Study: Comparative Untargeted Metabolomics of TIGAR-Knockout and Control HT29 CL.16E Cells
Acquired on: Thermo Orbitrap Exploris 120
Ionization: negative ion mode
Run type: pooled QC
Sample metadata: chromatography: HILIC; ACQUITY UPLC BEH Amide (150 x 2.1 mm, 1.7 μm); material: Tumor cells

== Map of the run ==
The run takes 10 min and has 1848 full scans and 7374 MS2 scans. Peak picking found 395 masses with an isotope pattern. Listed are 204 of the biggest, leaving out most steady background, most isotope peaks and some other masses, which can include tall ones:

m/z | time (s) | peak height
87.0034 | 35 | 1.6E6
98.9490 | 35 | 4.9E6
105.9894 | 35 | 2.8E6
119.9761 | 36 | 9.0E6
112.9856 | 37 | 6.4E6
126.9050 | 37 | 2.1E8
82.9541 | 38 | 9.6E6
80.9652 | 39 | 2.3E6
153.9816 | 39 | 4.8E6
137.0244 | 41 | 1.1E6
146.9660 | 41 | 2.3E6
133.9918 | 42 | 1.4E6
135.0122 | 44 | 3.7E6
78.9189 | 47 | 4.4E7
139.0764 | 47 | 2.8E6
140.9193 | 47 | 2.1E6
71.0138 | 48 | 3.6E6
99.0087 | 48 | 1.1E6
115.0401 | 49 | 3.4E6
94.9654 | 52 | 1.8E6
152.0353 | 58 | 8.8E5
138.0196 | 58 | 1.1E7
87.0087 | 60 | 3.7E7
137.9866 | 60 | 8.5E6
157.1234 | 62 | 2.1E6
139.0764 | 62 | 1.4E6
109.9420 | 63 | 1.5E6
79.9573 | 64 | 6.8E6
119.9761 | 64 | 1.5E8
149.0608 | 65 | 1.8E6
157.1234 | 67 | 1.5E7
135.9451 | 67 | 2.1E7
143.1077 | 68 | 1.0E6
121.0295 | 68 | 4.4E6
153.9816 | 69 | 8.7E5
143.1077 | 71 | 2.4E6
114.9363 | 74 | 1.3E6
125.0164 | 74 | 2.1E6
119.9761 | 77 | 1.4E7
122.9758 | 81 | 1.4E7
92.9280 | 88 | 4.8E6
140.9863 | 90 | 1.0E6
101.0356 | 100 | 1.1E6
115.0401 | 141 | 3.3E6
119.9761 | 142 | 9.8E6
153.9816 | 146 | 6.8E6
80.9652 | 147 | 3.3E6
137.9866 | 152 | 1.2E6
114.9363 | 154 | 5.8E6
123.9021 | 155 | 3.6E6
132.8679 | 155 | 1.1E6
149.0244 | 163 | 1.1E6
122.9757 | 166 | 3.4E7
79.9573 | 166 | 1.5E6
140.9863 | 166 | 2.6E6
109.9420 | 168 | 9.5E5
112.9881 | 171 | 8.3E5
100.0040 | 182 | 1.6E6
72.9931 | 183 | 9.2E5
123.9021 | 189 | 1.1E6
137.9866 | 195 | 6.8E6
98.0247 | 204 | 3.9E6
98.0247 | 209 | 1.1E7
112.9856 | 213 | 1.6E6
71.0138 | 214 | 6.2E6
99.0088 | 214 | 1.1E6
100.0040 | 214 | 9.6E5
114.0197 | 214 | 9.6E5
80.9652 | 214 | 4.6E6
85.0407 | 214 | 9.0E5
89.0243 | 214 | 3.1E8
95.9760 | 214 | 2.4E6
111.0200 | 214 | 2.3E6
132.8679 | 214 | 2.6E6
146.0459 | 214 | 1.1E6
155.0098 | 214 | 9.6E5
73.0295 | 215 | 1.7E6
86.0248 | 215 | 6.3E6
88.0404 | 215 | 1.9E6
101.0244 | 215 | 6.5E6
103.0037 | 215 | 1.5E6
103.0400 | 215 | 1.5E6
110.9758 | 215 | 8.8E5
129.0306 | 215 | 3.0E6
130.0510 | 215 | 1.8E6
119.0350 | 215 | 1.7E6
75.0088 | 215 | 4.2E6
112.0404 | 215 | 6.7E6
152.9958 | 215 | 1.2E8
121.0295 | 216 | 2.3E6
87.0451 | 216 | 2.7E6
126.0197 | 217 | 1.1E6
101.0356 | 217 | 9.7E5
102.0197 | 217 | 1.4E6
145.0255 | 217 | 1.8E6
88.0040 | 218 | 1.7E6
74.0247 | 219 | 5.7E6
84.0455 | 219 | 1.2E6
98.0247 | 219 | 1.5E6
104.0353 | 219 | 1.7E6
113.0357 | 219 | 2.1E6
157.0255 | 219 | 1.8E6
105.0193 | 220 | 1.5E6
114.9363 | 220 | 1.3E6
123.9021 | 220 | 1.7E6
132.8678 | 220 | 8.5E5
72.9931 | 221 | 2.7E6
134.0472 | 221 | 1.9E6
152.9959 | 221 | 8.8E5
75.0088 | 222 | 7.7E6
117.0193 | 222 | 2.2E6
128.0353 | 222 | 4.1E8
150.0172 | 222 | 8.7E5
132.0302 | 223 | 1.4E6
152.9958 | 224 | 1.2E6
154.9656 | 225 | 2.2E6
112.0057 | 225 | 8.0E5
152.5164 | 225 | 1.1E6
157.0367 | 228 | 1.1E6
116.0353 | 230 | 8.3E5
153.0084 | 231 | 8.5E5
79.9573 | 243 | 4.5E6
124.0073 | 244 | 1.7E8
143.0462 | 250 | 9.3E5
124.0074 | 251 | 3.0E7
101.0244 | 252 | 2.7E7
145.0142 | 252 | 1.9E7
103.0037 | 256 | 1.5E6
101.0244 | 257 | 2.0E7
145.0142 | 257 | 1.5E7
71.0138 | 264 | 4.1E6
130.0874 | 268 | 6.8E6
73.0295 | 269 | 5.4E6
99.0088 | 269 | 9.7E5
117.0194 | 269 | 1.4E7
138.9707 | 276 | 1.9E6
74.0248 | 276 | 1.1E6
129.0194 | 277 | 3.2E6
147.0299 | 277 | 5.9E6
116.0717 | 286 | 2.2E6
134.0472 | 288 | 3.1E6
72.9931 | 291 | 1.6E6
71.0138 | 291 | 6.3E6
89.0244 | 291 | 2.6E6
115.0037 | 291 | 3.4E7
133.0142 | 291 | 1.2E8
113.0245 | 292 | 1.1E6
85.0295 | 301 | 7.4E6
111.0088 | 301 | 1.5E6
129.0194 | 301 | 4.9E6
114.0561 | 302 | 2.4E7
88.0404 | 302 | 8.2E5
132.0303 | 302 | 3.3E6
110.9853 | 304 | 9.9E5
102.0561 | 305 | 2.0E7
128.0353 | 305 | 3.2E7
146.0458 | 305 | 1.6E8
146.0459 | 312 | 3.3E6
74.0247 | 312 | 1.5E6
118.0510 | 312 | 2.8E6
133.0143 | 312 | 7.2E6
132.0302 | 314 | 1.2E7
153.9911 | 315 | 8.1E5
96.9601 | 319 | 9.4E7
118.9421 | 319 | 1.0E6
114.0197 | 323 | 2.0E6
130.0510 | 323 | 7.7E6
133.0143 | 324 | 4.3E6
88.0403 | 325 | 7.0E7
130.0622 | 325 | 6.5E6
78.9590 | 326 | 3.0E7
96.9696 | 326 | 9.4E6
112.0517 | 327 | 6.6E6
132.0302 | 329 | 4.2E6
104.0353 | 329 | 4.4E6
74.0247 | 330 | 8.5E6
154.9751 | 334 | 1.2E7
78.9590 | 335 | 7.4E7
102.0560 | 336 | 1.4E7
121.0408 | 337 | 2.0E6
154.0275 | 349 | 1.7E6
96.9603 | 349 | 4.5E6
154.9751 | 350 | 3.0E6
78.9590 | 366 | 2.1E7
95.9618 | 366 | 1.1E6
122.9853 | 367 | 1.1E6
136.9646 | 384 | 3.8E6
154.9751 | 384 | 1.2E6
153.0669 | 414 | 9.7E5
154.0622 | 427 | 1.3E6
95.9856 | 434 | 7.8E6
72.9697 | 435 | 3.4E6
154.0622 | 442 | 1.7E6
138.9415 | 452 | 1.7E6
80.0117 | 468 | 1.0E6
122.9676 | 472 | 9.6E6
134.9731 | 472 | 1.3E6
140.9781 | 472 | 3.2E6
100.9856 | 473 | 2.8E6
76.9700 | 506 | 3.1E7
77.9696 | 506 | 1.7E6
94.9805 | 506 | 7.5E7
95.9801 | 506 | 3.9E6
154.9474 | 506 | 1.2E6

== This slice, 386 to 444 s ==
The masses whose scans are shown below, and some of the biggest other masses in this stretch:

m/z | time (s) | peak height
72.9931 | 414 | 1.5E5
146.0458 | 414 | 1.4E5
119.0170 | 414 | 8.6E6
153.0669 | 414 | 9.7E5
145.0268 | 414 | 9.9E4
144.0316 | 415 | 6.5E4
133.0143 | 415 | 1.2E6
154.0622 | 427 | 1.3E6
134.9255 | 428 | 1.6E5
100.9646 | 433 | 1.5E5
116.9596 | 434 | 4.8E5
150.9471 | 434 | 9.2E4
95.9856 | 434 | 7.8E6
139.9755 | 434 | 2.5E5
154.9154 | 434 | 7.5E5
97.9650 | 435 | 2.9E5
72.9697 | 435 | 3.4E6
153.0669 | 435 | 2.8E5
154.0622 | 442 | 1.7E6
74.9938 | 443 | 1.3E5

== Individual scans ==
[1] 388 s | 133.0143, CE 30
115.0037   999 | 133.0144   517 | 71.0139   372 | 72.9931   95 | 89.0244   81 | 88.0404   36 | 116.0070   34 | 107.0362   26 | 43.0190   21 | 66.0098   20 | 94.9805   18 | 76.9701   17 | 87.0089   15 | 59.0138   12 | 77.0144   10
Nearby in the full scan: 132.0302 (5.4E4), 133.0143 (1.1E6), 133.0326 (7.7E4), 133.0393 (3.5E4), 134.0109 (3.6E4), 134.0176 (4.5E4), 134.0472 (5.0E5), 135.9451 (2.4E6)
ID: Level 2: Malic acid | C4H6O5 | [M-H]- | C(C(=O)O)C(O)C(=O)O.
Annotated peaks:
  43.0190: C2H3O- loss of C2H2O4
  59.0138: C2H3O2- acetate or sugar cross-ring ion
  71.0139: C3H3O2- loss of CH2O3
  72.9931: C2HO3- loss of C2H4O2
  87.0089: C3H3O3- loss of CH2O2
  89.0244: C3H5O3- loss of CO2
  115.0037: C4H3O4- loss of H2O
  133.0144: C4H5O5- (precursor)

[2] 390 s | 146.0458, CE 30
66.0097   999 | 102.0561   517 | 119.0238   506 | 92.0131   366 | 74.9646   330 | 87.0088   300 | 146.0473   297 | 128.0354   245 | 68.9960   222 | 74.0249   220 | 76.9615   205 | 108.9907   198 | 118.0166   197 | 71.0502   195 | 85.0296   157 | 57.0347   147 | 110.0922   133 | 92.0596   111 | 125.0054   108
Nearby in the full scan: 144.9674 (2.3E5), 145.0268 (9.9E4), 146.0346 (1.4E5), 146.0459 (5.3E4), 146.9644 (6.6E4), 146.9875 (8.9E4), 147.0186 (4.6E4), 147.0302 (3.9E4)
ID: The ion is C5H8NO4-. The spectrum may be mixed.

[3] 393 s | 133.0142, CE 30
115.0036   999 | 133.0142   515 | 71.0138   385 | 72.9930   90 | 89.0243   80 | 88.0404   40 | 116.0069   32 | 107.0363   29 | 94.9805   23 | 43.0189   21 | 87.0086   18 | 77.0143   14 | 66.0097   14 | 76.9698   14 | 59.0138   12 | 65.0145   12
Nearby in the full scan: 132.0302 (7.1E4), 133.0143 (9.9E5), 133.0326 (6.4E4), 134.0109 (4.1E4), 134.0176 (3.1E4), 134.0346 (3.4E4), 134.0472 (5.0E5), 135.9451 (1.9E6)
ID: [M-H]-, C4H6O5, O=C(O)CC(O)C(=O)O, Malic acid [level 2].
Annotated peaks:
  43.0189: C2H3O- loss of C2H2O4
  59.0138: C2H3O2- acetate or sugar cross-ring ion
  71.0138: C3H3O2- loss of CH2O3
  72.9930: C2HO3- loss of C2H4O2
  87.0086: C3H3O3- loss of CH2O2
  89.0243: C3H5O3- loss of CO2
  115.0036: C4H3O4- loss of H2O
  133.0142: C4H5O5- (precursor)

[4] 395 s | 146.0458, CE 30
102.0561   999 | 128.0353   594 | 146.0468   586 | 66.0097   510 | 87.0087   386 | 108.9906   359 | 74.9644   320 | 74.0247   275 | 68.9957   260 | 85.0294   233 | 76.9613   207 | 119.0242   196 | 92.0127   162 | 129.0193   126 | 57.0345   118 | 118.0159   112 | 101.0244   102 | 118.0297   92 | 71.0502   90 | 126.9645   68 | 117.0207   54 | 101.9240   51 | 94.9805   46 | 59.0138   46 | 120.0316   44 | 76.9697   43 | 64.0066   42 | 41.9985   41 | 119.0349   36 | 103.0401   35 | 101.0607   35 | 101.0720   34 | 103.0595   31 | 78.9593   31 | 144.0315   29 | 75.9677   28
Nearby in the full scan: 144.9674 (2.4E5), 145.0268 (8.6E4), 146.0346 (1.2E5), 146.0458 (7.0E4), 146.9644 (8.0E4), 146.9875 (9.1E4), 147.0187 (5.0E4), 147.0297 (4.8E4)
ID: The ion is C5H8NO4-. Confidence 1.00.
Annotated peaks:
  41.9985: CNO-
  57.0345: C3H5O- loss of C2H3NO3
  59.0138: C2H3O2- loss of C3H5NO2
  71.0502: C4H7O- loss of CHNO3
  74.0247: C2H4NO2- loss of C3H4O2
  85.0294: C4H5O2- loss of CH3NO2
  87.0087: C3H3O3- loss of C2H5NO
  101.0244: C4H5O3- loss of CH3NO
  102.0561: C4H8NO2- loss of CO2
  128.0353: C5H6NO3- loss of H2O
  129.0193: C5H5O4- loss of NH3
  146.0468: C5H8NO4- (precursor)

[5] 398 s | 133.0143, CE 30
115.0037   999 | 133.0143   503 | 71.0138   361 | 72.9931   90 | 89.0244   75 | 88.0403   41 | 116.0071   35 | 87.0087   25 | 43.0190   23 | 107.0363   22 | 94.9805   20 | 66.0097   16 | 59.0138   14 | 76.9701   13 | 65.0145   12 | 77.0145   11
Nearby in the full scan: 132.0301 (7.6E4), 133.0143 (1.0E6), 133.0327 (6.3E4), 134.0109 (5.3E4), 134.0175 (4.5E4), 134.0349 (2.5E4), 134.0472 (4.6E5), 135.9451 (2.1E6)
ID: Malic acid, C4H6O5, [M-H]-, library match (level 2). SMILES O=C(O)CC(O)C(=O)O.
Annotated peaks:
  43.0190: C2H3O- loss of C2H2O4
  59.0138: C2H3O2- acetate or sugar cross-ring ion
  71.0138: C3H3O2- loss of CH2O3
  72.9931: C2HO3- loss of C2H4O2
  87.0087: C3H3O3- loss of CH2O2
  89.0244: C3H5O3- loss of CO2
  115.0037: C4H3O4- loss of H2O
  133.0143: C4H5O5- (precursor)

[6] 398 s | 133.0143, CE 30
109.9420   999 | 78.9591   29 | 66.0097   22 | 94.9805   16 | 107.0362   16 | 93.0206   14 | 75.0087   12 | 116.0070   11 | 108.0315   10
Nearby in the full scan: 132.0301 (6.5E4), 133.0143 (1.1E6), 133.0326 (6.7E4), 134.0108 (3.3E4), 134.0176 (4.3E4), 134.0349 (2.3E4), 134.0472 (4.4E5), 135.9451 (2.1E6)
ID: Best ion formula, uncertain: C4H5O5-. Much of the strong signal is not assigned to this ion.

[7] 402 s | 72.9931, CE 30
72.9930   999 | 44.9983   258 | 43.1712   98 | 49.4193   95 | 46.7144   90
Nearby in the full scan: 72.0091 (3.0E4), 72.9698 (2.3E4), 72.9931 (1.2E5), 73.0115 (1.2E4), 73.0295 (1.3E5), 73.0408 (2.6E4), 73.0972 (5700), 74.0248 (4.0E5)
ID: The ion is C2HO3-. This scan alone may not settle the call. The spectrum may be mixed.

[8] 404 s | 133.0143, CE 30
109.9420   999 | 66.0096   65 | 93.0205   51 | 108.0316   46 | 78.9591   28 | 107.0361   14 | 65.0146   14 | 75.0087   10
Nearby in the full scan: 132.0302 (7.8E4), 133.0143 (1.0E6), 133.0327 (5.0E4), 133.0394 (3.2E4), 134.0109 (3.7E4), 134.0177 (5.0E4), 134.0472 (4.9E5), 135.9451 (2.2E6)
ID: Best ion formula, uncertain: C4H5O5-. Much of the strong signal is not assigned to this ion.

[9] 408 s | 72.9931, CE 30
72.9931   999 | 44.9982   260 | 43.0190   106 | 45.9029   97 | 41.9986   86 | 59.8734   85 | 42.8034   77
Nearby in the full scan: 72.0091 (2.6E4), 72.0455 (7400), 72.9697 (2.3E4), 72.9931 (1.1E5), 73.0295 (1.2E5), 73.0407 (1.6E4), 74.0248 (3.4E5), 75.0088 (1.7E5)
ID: The ion is C2HO3-. The spectrum may be mixed.

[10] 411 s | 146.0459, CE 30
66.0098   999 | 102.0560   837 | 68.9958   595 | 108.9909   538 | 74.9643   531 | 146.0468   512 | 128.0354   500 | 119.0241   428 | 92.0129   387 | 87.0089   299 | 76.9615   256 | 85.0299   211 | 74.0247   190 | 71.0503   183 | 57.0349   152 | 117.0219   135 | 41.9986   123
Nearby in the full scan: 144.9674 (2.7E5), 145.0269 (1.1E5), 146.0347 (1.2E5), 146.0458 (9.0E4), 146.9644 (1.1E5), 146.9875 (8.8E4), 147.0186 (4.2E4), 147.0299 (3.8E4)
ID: The ion is C5H8NO4-. The spectrum may be mixed.

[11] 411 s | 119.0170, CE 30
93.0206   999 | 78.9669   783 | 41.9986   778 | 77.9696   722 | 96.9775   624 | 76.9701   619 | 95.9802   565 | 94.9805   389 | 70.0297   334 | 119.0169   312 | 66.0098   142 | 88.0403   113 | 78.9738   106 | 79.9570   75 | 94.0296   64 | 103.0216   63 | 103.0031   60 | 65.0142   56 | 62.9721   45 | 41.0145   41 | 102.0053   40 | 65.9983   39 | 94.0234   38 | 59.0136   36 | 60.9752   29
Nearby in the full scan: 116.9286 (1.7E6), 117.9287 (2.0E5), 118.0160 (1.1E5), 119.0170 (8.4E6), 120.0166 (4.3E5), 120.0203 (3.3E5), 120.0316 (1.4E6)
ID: Mass differences fit C3H6 to 76.9701.

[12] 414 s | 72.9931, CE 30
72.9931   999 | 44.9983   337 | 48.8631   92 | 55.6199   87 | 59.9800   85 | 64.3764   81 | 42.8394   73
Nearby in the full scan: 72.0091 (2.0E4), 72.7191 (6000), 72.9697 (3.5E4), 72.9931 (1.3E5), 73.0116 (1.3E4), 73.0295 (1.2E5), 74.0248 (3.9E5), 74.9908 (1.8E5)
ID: The ion is C2HO3-. This scan alone may not settle the call. The spectrum may be mixed.

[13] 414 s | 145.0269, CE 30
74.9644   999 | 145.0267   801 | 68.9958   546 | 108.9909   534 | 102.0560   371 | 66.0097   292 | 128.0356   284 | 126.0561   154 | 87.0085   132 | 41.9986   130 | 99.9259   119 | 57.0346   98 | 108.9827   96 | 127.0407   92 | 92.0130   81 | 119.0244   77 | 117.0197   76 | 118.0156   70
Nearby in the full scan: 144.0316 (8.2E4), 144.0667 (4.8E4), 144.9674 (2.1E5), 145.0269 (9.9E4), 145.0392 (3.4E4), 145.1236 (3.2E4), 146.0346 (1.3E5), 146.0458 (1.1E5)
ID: By mass alone: 117.0197 C4H5O4-, 87.0085 C3H3O3-, 57.0346 C3H5O-. The spectrum may be mixed.

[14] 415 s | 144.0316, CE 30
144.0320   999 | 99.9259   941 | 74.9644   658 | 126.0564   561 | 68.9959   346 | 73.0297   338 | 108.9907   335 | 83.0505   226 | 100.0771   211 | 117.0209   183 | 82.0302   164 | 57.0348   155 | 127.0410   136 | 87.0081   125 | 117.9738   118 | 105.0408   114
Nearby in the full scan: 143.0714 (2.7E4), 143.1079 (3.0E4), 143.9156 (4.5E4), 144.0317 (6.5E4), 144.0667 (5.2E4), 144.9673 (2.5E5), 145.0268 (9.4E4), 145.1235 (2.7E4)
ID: By mass alone: 82.0302 C4H4NO-, 73.0297 C3H5O2-, 57.0348 C3H5O-. The spectrum may be mixed.

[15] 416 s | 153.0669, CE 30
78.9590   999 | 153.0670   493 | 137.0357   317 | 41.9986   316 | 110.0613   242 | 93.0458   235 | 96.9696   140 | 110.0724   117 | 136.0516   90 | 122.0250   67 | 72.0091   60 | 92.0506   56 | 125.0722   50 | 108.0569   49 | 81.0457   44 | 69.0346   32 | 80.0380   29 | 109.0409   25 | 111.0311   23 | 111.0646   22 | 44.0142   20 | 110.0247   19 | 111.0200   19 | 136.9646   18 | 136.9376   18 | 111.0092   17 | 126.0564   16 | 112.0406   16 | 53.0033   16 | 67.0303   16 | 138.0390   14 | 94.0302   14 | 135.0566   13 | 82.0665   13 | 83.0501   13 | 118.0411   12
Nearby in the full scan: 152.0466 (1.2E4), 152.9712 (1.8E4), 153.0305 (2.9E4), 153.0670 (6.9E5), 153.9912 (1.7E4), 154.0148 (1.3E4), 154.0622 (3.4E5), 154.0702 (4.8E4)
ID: The ion is C7H9N2O2-.

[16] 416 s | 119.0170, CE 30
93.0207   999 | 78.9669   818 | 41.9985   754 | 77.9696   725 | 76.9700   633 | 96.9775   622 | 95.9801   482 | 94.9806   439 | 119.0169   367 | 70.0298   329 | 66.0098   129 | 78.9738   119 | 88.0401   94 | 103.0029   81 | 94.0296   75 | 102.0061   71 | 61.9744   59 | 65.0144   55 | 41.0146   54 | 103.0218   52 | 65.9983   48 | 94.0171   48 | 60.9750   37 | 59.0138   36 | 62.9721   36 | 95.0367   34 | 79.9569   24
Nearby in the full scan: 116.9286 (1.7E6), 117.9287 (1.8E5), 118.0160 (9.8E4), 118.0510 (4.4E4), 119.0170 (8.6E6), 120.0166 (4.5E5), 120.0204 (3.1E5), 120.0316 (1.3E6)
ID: Mass differences fit C3H6 to 76.9700.

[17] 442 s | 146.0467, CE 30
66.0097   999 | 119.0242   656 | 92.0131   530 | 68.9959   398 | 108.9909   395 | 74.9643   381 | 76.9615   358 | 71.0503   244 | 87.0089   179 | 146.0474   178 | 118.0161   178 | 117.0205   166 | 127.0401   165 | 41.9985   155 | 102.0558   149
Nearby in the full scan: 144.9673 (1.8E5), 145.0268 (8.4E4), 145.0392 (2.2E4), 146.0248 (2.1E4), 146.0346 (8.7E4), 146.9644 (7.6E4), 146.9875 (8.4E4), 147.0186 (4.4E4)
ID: By mass alone: 102.0558 C4H8NO2-, 87.0089 C3H3O3-, 71.0503 C4H7O-. The spectrum may be mixed.

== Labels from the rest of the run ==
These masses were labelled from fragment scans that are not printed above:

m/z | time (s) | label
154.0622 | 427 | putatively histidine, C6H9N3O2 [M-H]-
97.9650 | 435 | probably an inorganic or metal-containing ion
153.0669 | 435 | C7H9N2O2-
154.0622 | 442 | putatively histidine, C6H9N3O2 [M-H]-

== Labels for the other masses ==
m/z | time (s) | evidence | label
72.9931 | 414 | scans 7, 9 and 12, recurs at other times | probably C2HO3- (the spectrum may be mixed) (perhaps background, or a peak's tail)
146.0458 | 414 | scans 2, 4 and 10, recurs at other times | probably C5H8NO4- (the spectrum may be mixed) (perhaps background, or a peak's tail)
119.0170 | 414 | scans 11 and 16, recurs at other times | no label (perhaps background, or a peak's tail)
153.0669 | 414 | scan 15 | probably C7H9N2O2-
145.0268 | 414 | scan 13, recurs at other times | no label (perhaps background, or a peak's tail)
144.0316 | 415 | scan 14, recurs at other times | no label (perhaps background, or a peak's tail)
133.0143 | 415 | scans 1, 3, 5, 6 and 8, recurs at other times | putatively Malic acid, C4H6O5 [M-H]- (perhaps background, or a peak's tail)
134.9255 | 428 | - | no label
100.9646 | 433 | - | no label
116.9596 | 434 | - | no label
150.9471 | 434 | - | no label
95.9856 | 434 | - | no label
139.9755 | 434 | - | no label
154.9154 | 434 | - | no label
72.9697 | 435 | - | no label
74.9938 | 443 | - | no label